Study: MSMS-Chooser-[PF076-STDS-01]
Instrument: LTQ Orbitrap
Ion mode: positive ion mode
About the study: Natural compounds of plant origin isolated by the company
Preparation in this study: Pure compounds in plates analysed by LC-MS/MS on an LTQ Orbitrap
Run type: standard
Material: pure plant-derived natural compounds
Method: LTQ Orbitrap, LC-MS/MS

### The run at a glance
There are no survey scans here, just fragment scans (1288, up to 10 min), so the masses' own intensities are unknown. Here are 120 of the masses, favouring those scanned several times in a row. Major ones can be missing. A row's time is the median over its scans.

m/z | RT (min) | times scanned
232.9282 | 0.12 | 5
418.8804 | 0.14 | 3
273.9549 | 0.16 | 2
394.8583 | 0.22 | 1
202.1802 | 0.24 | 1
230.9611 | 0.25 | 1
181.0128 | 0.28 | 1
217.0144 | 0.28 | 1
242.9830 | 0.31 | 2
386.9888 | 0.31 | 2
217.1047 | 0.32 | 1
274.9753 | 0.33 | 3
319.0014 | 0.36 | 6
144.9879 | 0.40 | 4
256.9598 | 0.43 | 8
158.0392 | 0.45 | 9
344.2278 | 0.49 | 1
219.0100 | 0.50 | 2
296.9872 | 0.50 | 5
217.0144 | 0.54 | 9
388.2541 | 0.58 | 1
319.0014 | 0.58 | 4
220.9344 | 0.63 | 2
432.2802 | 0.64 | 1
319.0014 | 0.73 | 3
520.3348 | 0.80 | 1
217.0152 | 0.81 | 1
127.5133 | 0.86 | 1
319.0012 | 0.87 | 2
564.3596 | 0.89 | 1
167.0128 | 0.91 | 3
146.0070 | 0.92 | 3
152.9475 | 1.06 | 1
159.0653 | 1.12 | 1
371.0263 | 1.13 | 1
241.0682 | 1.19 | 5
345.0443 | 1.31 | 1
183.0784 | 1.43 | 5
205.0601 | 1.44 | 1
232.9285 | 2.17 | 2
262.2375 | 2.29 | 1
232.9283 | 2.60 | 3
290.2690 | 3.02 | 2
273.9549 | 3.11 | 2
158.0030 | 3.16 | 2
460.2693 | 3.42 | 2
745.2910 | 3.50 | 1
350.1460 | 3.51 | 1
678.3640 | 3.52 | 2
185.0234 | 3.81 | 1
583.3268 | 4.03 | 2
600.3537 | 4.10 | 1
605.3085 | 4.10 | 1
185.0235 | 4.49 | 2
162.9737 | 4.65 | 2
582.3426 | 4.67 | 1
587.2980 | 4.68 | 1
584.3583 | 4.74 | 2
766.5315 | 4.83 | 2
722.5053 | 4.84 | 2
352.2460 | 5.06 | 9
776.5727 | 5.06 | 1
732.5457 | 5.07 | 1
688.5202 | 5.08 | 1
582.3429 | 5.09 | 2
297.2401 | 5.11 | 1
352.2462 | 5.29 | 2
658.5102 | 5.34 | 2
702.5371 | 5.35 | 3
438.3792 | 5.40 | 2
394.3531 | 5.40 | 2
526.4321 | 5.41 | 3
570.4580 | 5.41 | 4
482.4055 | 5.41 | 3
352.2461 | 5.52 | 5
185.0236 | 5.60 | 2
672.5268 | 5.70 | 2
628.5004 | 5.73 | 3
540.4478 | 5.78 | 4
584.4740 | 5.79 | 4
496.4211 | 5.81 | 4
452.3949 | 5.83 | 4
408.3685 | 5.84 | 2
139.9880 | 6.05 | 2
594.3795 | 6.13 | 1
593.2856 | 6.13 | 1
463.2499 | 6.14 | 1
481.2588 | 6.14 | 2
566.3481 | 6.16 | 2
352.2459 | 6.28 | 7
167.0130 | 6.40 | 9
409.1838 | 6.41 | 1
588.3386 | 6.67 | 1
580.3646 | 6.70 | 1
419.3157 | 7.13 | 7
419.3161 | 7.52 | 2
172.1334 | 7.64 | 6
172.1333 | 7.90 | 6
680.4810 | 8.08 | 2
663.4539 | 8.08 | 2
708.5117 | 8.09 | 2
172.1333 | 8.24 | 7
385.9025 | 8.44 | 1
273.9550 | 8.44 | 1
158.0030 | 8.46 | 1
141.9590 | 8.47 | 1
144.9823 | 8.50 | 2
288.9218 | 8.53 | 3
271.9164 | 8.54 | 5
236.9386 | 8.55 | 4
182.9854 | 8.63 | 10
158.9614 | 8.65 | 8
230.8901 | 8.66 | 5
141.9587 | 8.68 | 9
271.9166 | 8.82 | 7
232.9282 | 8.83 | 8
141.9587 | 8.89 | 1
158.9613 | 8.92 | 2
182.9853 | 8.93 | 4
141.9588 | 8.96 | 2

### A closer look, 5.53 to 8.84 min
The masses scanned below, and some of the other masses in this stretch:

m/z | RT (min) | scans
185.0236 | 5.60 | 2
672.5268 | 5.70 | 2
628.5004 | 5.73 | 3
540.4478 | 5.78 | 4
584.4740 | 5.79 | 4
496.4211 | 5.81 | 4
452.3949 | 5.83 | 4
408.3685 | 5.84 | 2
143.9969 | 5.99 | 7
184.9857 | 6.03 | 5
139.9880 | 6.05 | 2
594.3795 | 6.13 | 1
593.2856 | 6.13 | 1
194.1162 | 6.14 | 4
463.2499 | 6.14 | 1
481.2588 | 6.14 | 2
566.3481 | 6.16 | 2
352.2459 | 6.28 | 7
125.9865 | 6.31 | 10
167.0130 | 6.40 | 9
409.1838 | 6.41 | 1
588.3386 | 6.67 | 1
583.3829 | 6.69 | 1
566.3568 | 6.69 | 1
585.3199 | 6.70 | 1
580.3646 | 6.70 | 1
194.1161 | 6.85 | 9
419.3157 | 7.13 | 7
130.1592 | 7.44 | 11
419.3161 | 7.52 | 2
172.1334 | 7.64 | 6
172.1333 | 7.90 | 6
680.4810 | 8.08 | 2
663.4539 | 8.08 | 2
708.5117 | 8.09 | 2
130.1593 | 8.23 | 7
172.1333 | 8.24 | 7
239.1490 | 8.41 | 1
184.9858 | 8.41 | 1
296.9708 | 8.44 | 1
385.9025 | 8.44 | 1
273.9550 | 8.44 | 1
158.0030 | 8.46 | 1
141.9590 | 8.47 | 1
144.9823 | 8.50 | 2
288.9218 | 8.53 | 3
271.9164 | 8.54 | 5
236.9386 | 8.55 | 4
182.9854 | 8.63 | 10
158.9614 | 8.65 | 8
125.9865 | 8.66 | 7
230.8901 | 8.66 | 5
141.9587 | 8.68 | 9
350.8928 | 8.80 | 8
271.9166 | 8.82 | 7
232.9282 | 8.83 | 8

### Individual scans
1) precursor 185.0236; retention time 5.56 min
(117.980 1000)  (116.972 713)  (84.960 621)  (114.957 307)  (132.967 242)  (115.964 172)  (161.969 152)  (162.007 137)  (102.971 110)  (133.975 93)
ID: Reads as inorganic or metal-containing ion. Confidence 0.80.

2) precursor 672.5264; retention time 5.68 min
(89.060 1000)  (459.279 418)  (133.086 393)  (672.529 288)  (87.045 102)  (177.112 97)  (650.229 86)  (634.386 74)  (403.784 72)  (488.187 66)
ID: Likely formula C34H70O11 ([M+NH4]+, ion C34H74NO11+). Confidence 0.90.
Peaks: 87.045 = C4H7O2+; 89.060 = C4H9O2+; 133.086 = C6H13O3+; 177.112 = C8H17O4+; 459.279 = C20H43O11+; 672.529 = C34H74NO11+ precursor
Candidates for C34H70O11 [M+NH4]+, with the chance of each: 0.28 CCCCCCCCCCCCCCOCCOCCOCCOCCOCCOCCOCCOCCOCCOCCO; 0.05 CCCCCCCCCCCCC(C)OCCOCCOCCOCCOCCOCCOCCOCCOCCOCCO (in silico); 0.67 other

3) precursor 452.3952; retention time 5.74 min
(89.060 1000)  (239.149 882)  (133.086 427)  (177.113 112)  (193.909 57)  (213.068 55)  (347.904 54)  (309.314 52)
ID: Likely CCCCCCCCCCCCCCOCCOCCOCCOCCOCCO or a close isomer (C24H50O6, [M+NH4]+). Confidence 0.74.
Peaks: 239.149 = C10H23O6+

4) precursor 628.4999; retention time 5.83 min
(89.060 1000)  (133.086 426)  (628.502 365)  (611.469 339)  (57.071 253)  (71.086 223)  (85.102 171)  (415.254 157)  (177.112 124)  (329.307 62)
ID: Likely formula C32H66O10 ([M+NH4]+, ion C32H70NO10+). Confidence 0.96. Likely class: Organooxygen compounds.
Peaks: 57.071 = C4H9+; 71.086 = C5H11+; 85.102 = C6H13+; 89.060 = C4H9O2+; 133.086 = C6H13O3+; 177.112 = C8H17O4+; 329.307 = C20H41O3+; 415.254 = C18H39O10+; 628.502 = C32H70NO10+ precursor
Candidates for C32H66O10 [M+NH4]+, with the chance of each: 0.50 CCCCCCCCCCCCCCOCCOCCOCCOCCOCCOCCOCCOCCOCCO; 0.50 other

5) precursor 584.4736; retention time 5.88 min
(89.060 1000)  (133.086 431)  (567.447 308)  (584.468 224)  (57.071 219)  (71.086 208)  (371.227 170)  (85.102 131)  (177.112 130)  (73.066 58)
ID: Likely CCCCCCCCCCCCCCOCCOCCOCCOCCOCCOCCOCCOCCO or a close isomer (C30H62O9, [M+NH4]+). Confidence 0.71.
Peaks: 57.071 = C4H9+; 71.086 = C5H11+; 73.066 = C4H9O+; 85.102 = C6H13+; 89.060 = C4H9O2+; 133.086 = C6H13O3+; 177.112 = C8H17O4+; 371.227 = C16H35O9+; 567.447 = C30H63O9+ (loss of NH3)

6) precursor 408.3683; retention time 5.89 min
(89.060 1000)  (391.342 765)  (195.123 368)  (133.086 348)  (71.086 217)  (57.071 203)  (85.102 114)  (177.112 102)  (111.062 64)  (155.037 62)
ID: [M+NH4]+ of C22H46O5; a weak lead is 2-[2-[2-(2-tetradecoxyethoxy)ethoxy]ethoxy]ethanol, CCCCCCCCCCCCCCOCCOCCOCCOCCO or something close to it. Confidence 0.67. Likely class: Organooxygen compounds.
Peaks: 57.071 = C4H9+; 71.086 = C5H11+; 85.102 = C6H13+; 195.123 = C8H19O5+; 391.342 = C22H47O5+ (loss of NH3)

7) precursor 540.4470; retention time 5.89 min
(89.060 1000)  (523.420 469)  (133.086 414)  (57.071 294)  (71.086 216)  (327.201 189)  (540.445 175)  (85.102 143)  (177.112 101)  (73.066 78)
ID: Likely formula C28H58O8 ([M+NH4]+, ion C28H62NO8+). Confidence 0.94.
Peaks: 57.071 = C4H9+; 71.086 = C5H11+; 73.066 = C4H9O+; 85.102 = C6H13+; 327.201 = C14H31O8+; 523.420 = C28H59O8+ (loss of NH3); 540.445 = C28H62NO8+ precursor
Candidates for C28H58O8 [M+NH4]+, with the chance of each: 0.53 CCCCCCCCCCCCCCOCCOCCOCCOCCOCCOCCOCCO; 0.47 other

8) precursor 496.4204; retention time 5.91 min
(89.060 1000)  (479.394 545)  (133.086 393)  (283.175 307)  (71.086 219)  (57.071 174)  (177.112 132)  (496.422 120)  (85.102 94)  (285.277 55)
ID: [M+NH4]+ of C26H54O7; a weak lead is 3,6,9,12,15,18-Hexaoxadotriacontan-1-ol, CCCCCCCCCCCCCCOCCOCCOCCOCCOCCOCCO or something close to it. Confidence 0.57. Likely class: Organooxygen compounds.
Peaks: 57.071 = C4H9+; 71.086 = C5H11+; 85.102 = C6H13+; 283.175 = C12H27O7+; 479.394 = C26H55O7+ (loss of NH3); 496.422 = C26H58NO7+ precursor

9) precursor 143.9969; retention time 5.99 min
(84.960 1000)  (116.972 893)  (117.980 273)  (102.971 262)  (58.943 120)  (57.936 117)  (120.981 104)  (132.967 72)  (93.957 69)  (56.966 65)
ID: Reads as inorganic or metal-containing ion. Confidence 0.80.

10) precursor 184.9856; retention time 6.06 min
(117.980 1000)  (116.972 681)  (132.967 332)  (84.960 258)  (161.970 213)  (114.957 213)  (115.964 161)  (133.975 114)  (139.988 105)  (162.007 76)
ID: Reads as inorganic or metal-containing ion. Confidence 0.80.

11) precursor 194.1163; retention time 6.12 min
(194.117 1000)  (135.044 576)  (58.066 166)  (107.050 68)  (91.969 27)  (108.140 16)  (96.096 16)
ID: [M]+ of C11H16NO2; best candidate, uncertain: (4-carboxyphenyl)methyl-trimethylazanium, C[N+](C)(C)Cc1ccc(C(=O)O)cc1. Confidence 0.58.
Peaks: 58.066 = C3H8N+ (loss of C8H8O2); 107.050 = C7H7O+ (loss of C4H9NO); 135.044 = C8H7O2+ (loss of C3H9N); 194.117 = C11H16NO2+ precursor
Candidates for C11H16NO2 [M]+, with the chance of each: 0.58 (4-carboxyphenyl)methyl-trimethylazanium, C[N+](C)(C)Cc1ccc(C(=O)O)cc1; 0.06 (3-carboxyphenyl)methyl-trimethylazanium, C[N+](C)(C)Cc1cccc(C(=O)O)c1; 0.36 other

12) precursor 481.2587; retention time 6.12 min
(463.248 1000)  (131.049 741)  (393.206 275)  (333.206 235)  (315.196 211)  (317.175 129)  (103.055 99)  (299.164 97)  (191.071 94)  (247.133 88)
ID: Likely formula C29H36O6 ([M+H]+, ion C29H37O6+). Confidence 0.94.
Peaks: 103.055 = C8H7+; 131.049 = C9H7O+; 191.071 = C11H11O3+; 247.133 = C15H19O3+; 299.164 = C19H23O3+ (loss of C10H14O3); 315.196 = C20H27O3+ (loss of C9H10O3); 317.175 = C19H25O4+ (loss of C10H12O2); 333.206 = C20H29O4+ (loss of C9H8O2); 393.206 = C25H29O4+ (loss of C4H8O2); 463.248 = C29H35O5+ (loss of H2O)

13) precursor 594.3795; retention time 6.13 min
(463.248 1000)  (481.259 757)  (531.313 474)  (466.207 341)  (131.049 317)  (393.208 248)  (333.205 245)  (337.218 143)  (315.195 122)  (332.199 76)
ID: Tentative formulas, best first: C36H52NO6+, score 0.25; C29H57NO9P+, score 0.17.

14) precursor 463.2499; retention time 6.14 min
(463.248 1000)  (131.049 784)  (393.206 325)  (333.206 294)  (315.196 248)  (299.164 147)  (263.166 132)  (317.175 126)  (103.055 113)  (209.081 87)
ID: Appears at about the same time as scan 12, and the two masses fit one molecule, C29H36O6, as [M+H]+ there and [M+H-H2O]+ here. That would make the ion C29H35O5+.
Peaks: 103.055 = C8H7+; 131.049 = C9H7O+; 209.081 = C11H13O4+; 263.166 = C16H23O3+; 299.164 = C19H23O3+ (loss of C10H12O2); 315.196 = C20H27O3+ (loss of C9H8O2); 317.175 = C19H25O4+ (loss of C10H10O); 333.206 = C20H29O4+ (loss of C9H6O); 393.206 = C25H29O4+ (loss of C4H6O); 463.248 = C29H35O5+ precursor

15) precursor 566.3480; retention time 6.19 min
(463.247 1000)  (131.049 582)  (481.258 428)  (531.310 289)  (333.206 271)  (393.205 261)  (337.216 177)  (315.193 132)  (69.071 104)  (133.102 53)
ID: Likely formula C34H44O6 ([M+NH4]+, ion C34H48NO6+). Confidence 0.99.
Peaks: 69.071 = C5H9+; 131.049 = C9H7O+; 133.102 = C10H13+; 333.206 = C20H29O4+; 337.216 = C23H29O2+; 393.205 = C25H29O4+ (loss of C9H19NO2); 463.247 = C29H35O5+ (loss of C5H13NO); 481.258 = C29H37O6+ (loss of C5H11N); 531.310 = C34H43O5+ (loss of H2O + NH3)

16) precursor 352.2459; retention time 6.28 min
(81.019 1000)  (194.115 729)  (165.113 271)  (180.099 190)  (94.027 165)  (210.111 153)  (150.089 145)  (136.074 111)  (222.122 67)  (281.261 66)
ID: Likely formula C18H35NO4 ([M+Na]+, ion C18H35NNaO4+). Confidence 0.76.
Peaks: 94.027 = C3H5NNaO+; 136.074 = C6H11NNaO+; 150.089 = C7H13NNaO+; 165.113 = C7H17O4+ (loss of C11H18NNa); 180.099 = C8H15NNaO2+ (loss of C10H20O2); 194.115 = C9H17NNaO2+ (loss of C9H18O2); 210.111 = C9H17NNaO3+ (loss of C9H18O)
Candidates for C18H35NO4 [M+Na]+, with the chance of each: 0.19 CCCCCCCCC1OOC(CCCCCCCC(N)=O)O1 (in silico); 0.81 other

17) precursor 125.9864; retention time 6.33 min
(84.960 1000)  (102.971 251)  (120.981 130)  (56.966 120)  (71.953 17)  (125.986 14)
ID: Reads as calcium adduct ion (CaC3H4NO2+). Confidence 0.65.

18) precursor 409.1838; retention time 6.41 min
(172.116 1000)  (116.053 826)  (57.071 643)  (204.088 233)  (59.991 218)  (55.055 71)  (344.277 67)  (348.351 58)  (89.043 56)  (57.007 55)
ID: No annotation.

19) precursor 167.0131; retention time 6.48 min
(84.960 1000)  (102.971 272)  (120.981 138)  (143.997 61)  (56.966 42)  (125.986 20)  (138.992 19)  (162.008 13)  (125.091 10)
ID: Reads as inorganic or metal-containing ion. Confidence 0.80.

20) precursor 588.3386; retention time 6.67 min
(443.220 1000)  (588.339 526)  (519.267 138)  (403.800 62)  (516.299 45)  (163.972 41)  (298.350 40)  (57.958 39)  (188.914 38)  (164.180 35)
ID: Tentative formulas, best first: C29H50NO11+, score 0.21.

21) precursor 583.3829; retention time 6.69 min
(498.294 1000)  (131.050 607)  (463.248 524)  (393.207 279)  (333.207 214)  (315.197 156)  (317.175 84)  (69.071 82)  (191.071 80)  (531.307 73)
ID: No confident match or formula.

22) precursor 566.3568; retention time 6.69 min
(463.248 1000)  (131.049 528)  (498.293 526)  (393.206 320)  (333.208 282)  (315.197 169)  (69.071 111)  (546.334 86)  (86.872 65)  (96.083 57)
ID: Tentative formulas, best first: C31H53NO6P+, score 0.11.

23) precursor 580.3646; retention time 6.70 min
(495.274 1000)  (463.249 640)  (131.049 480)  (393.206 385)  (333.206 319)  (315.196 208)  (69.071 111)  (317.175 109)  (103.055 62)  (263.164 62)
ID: Tentative formulas, best first: C35H50NO6+, score 0.39.

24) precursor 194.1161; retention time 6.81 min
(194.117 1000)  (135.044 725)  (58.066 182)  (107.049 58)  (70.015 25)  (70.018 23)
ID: Best ion formula, uncertain: C11H16NO2+. Confidence 0.81.
Peaks: 58.066 = C3H8N+ (loss of C8H8O2); 107.049 = C7H7O+ (loss of C4H9NO); 135.044 = C8H7O2+ (loss of C3H9N); 194.117 = C11H16NO2+ precursor
Candidates for C11H15NO2 [M+H]+, with the chance of each: 0.14 Butyl 4-aminobenzoate, CCCCOC(=O)c1ccc(N)cc1; 0.03 CNC(C)Cc1cccc(C(=O)O)c1 (in silico); 0.83 other

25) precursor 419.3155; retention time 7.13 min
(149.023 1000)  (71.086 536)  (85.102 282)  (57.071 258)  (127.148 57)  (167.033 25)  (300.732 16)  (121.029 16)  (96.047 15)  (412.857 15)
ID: Ion C26H43O4+; neutral C26H42O4, RDBE 6; structure open.
Peaks: 57.071 = C4H9+; 71.086 = C5H11+; 85.102 = C6H13+; 127.148 = C9H19+; 149.023 = C8H5O3+

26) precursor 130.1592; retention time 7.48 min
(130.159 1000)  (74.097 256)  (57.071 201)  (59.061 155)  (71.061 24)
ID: Composition C8H20N+; not identified further. Confidence 1.00. Likely class: Organonitrogen compounds.
Peaks: 57.071 = C4H9+ (loss of C4H11N); 74.097 = C4H12N+ (loss of C4H8); 130.159 = C8H20N+ precursor

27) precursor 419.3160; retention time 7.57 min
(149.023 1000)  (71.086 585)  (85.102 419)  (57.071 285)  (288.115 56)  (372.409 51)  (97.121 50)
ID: Tentative formulas, best first: C26H43O4+, score 0.81. If right, neutral C26H42O4, [M+H]+. Assuming C26H43O4+: fragments: 149.023 C8H5O3+, 85.102 C6H13+, 71.086 C5H11+, 57.071 C4H9+. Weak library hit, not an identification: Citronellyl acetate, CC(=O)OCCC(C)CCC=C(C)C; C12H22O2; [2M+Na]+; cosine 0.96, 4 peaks.

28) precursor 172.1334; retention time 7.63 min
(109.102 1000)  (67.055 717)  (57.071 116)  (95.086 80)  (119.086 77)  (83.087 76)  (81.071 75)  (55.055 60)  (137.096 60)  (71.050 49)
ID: Composition C9H18NO2+; not identified further. Confidence 1.00.
Peaks: 55.055 = C4H7+ (loss of C5H11NO2); 57.071 = C4H9+ (loss of C5H9NO2); 67.055 = C5H7+ (loss of C4H11NO2); 71.050 = C4H7O+ (loss of C5H11NO); 81.071 = C6H9+ (loss of C3H9NO2); 83.087 = C6H11+ (loss of C3H7NO2); 95.086 = C7H11+ (loss of C2H7NO2); 109.102 = C8H13+ (loss of CH5NO2); 119.086 = C9H11+ (loss of 2 H2O + NH3); 137.096 = C9H13O+ (loss of H2O + NH3)

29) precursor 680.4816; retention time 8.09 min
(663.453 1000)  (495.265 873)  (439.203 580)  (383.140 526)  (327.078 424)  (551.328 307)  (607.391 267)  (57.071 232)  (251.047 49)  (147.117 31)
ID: Likely Tris(2,4-di-tert-butylphenyl)phosphate, CC(C)(C)c1ccc(OP(=O)(Oc2ccc(C(C)(C)C)cc2C(C)(C)C)Oc2ccc(C(C)(C)C)cc2C(C)(C)C)c(C(C)(C)C)c1 (C42H63O4P, [M+NH4]+). Confidence 0.72. Likely class: Organic phosphoric acids and derivatives.
Peaks: 57.071 = C4H9+; 251.047 = C12H12O4P+; 327.078 = C18H16O4P+; 383.140 = C22H24O4P+; 439.203 = C26H32O4P+; 495.265 = C30H40O4P+ (loss of C12H27N); 551.328 = C34H48O4P+ (loss of C8H19N); 607.391 = C38H56O4P+ (loss of C4H11N); 663.453 = C42H64O4P+ (loss of NH3)
Candidates for C42H63O4P [M+NH4]+, with the chance of each: 0.72 Tris(2,4-di-tert-butylphenyl)phosphate, CC(C)(C)c1ccc(OP(=O)(Oc2ccc(C(C)(C)C)cc2C(C)(C)C)Oc2ccc(C(C)(C)C)cc2C(C)(C)C)c(C(C)(C)C)c1; 0.28 other

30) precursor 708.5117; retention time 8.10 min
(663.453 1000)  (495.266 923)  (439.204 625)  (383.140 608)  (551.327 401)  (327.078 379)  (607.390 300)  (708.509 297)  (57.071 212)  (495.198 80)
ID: Losses from the precursor: C2H7N to 663.453.

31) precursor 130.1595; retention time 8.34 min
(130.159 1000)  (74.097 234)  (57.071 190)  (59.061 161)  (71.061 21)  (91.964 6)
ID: Composition C8H20N+; not identified further. Confidence 1.00. Likely class: Organonitrogen compounds.
Peaks: 57.071 = C4H9+ (loss of C4H11N); 74.097 = C4H12N+ (loss of C4H8); 130.159 = C8H20N+ precursor

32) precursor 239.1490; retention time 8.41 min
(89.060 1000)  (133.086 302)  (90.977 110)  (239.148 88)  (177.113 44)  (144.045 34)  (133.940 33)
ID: Likely pentaethylene glycol, OCCOCCOCCOCCOCCO (C10H22O6, [M+H]+). Confidence 0.89. Likely class: Organooxygen compounds.
Peaks: 89.060 = C4H9O2+ (loss of C6H14O4); 133.086 = C6H13O3+ (loss of C4H10O3); 177.113 = C8H17O4+ (loss of C2H6O2); 239.148 = C10H23O6+ precursor
Candidates for C10H22O6 [M+H]+, with the chance of each: 0.89 pentaethylene glycol, OCCOCCOCCOCCOCCO; 0.11 other

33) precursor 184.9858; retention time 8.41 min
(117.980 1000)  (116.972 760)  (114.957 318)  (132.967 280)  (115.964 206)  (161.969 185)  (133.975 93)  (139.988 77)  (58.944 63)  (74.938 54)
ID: Reads as inorganic or metal-containing ion. Confidence 0.80.

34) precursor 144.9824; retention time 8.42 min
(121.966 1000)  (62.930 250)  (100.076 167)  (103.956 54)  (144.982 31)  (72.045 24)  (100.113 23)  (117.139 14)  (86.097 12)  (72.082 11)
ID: Reads as inorganic or metal-containing ion. A better scan would help confirm this. Confidence 0.77.

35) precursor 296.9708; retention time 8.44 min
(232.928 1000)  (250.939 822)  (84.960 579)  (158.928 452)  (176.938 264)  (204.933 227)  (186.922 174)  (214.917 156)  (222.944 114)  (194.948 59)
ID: Reads as inorganic or metal-containing ion. Confidence 0.80.

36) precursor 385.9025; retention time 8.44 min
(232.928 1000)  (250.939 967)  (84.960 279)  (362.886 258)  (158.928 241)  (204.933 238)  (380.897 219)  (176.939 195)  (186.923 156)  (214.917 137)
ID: Reads as inorganic or metal-containing ion. Confidence 0.80.

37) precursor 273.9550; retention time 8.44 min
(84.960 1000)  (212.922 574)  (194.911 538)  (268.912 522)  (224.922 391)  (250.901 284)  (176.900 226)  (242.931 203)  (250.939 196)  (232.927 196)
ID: Reads as inorganic or metal-containing ion. Confidence 0.80.

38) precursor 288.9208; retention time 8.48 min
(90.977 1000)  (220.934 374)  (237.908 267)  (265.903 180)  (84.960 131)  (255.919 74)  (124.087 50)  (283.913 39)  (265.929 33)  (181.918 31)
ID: Reads as inorganic or metal-containing ion. Confidence 0.80.

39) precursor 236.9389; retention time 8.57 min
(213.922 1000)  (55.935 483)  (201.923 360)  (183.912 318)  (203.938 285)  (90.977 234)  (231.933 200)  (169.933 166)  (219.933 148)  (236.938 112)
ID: Reads as inorganic or metal-containing ion. Confidence 0.80.

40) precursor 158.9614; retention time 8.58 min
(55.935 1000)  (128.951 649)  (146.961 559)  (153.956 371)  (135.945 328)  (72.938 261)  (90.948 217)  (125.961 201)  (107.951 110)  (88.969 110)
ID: Reads as salt cluster ion. Confidence 0.80.

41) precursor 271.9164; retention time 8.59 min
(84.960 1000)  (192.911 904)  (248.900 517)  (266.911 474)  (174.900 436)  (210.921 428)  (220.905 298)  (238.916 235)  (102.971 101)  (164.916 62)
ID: Reads as inorganic or metal-containing ion. Confidence 0.80.

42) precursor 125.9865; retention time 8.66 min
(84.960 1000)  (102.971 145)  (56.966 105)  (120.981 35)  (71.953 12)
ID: Reads as calcium adduct ion (CaC3H4NO2+). Confidence 0.65.

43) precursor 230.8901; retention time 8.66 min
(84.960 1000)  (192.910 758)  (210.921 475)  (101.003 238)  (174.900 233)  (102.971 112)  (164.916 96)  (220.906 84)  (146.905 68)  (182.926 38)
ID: Reads as inorganic or metal-containing ion. Confidence 0.80.

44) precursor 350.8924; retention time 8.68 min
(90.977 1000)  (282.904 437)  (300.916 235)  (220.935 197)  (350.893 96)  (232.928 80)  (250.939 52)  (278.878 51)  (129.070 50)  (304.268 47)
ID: Reads as inorganic or metal-containing ion. Confidence 0.80.

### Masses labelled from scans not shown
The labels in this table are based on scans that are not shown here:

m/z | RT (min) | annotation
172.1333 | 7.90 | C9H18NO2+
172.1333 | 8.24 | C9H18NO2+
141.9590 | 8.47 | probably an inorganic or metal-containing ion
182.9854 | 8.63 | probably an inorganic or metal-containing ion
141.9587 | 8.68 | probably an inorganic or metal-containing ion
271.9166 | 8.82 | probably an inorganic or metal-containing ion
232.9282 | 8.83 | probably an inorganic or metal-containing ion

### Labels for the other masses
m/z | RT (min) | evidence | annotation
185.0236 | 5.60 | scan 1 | probably an inorganic or metal-containing ion
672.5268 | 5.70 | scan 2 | probably C34H70O11 [M+NH4]+, in a PEG-type series, so probably a contaminant
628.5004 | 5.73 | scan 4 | probably C32H66O10 [M+NH4]+, in a PEG-type series, so probably a contaminant
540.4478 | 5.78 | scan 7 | probably C28H58O8 [M+NH4]+, in a PEG-type series, so probably a contaminant
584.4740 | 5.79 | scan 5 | likely CCCCCCCCCCCCCCOCCOCCOCCOCCOCCOCCOCCOCCO or an isomer, C30H62O9 [M+NH4]+, usually a lab contaminant
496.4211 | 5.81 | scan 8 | tentatively 3,6,9,12,15,18-Hexaoxadotriacontan-1-ol or an isomer, C26H54O7 [M+NH4]+, usually a lab contaminant
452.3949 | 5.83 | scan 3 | likely CCCCCCCCCCCCCCOCCOCCOCCOCCOCCO or an isomer, C24H50O6 [M+NH4]+, usually a lab contaminant
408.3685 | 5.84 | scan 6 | tentatively 2-[2-[2-(2-tetradecoxyethoxy)ethoxy]ethoxy]ethanol or an isomer, C22H46O5 [M+NH4]+, usually a lab contaminant
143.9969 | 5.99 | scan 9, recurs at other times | probably an inorganic or metal-containing ion (perhaps background, or a peak's tail)
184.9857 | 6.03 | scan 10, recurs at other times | probably an inorganic or metal-containing ion (perhaps background, or a peak's tail)
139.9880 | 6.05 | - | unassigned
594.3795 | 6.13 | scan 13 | unassigned
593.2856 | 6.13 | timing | probably [M+2Na-H]+ of the molecule that gives 566.3481 (C34H44O6)
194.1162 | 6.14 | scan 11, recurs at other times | tentatively (4-carboxyphenyl)methyl-trimethylazanium, C11H16NO2 [M]+, usually a lab contaminant (perhaps background, or a peak's tail)
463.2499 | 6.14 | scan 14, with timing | probably [M+H-H2O]+ of the molecule that gives 481.2588 (C29H36O6)
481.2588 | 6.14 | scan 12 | probably C29H36O6 [M+H]+
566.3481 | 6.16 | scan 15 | probably C34H44O6 [M+NH4]+
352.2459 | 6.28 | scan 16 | probably C18H35NO4 [M+Na]+
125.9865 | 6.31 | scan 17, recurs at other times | probably a calcium adduct ion (perhaps background, or a peak's tail)
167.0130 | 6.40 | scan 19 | probably an inorganic or metal-containing ion
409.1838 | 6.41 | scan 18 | unassigned
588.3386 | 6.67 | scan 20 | unassigned
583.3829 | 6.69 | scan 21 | unassigned
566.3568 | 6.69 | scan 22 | unassigned
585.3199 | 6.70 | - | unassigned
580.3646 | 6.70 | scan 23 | unassigned
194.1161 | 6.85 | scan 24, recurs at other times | tentatively C11H16NO2+ (perhaps background, or a peak's tail)
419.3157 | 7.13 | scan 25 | C26H43O4+
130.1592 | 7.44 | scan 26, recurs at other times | C8H20N+ (perhaps background, or a peak's tail)
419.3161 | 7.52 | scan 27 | unassigned
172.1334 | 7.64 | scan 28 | C9H18NO2+
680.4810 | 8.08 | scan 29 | likely Tris(2,4-di-tert-butylphenyl)phosphate, C42H63O4P [M+NH4]+, usually a lab contaminant
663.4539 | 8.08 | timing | probably [M+H]+ of the molecule that gives 680.4810 (likely Tris(2,4-di-tert-butylphenyl)phosphate), usually a lab contaminant
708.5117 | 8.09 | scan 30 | unassigned
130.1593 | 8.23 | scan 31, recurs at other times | C8H20N+ (perhaps background, or a peak's tail)
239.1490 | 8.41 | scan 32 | likely pentaethylene glycol, C10H22O6 [M+H]+, usually a lab contaminant
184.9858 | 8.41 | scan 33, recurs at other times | probably an inorganic or metal-containing ion (perhaps background, or a peak's tail)
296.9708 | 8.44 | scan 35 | probably an inorganic or metal-containing ion
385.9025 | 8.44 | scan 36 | probably an inorganic or metal-containing ion
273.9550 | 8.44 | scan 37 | probably an inorganic or metal-containing ion
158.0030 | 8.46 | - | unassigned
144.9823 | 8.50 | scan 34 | probably an inorganic or metal-containing ion
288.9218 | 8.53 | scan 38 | probably an inorganic or metal-containing ion
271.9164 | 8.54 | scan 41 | probably an inorganic or metal-containing ion
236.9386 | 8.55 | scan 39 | probably an inorganic or metal-containing ion
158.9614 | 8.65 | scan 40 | probably a salt cluster ion
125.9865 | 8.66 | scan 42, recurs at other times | probably a calcium adduct ion (perhaps background, or a peak's tail)
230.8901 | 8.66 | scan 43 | probably an inorganic or metal-containing ion
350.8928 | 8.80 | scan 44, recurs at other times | probably an inorganic or metal-containing ion (perhaps background, or a peak's tail)

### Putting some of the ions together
- At 6.14 min, 2 masses probably come from one molecule, C29H36O6: 481.2588 [M+H]+ and 463.2499 [M+H-H2O]+.
- At 6.16 min, 2 masses probably come from one molecule, C34H44O6: 566.3481 [M+NH4]+ and 593.2856 [M+2Na-H]+.
- At 8.08 min, 2 masses probably come from one molecule, likely Tris(2,4-di-tert-butylphenyl)phosphate (C42H63O4P), usually a lab contaminant: 680.4810 [M+NH4]+ and 663.4539 [M+H]+.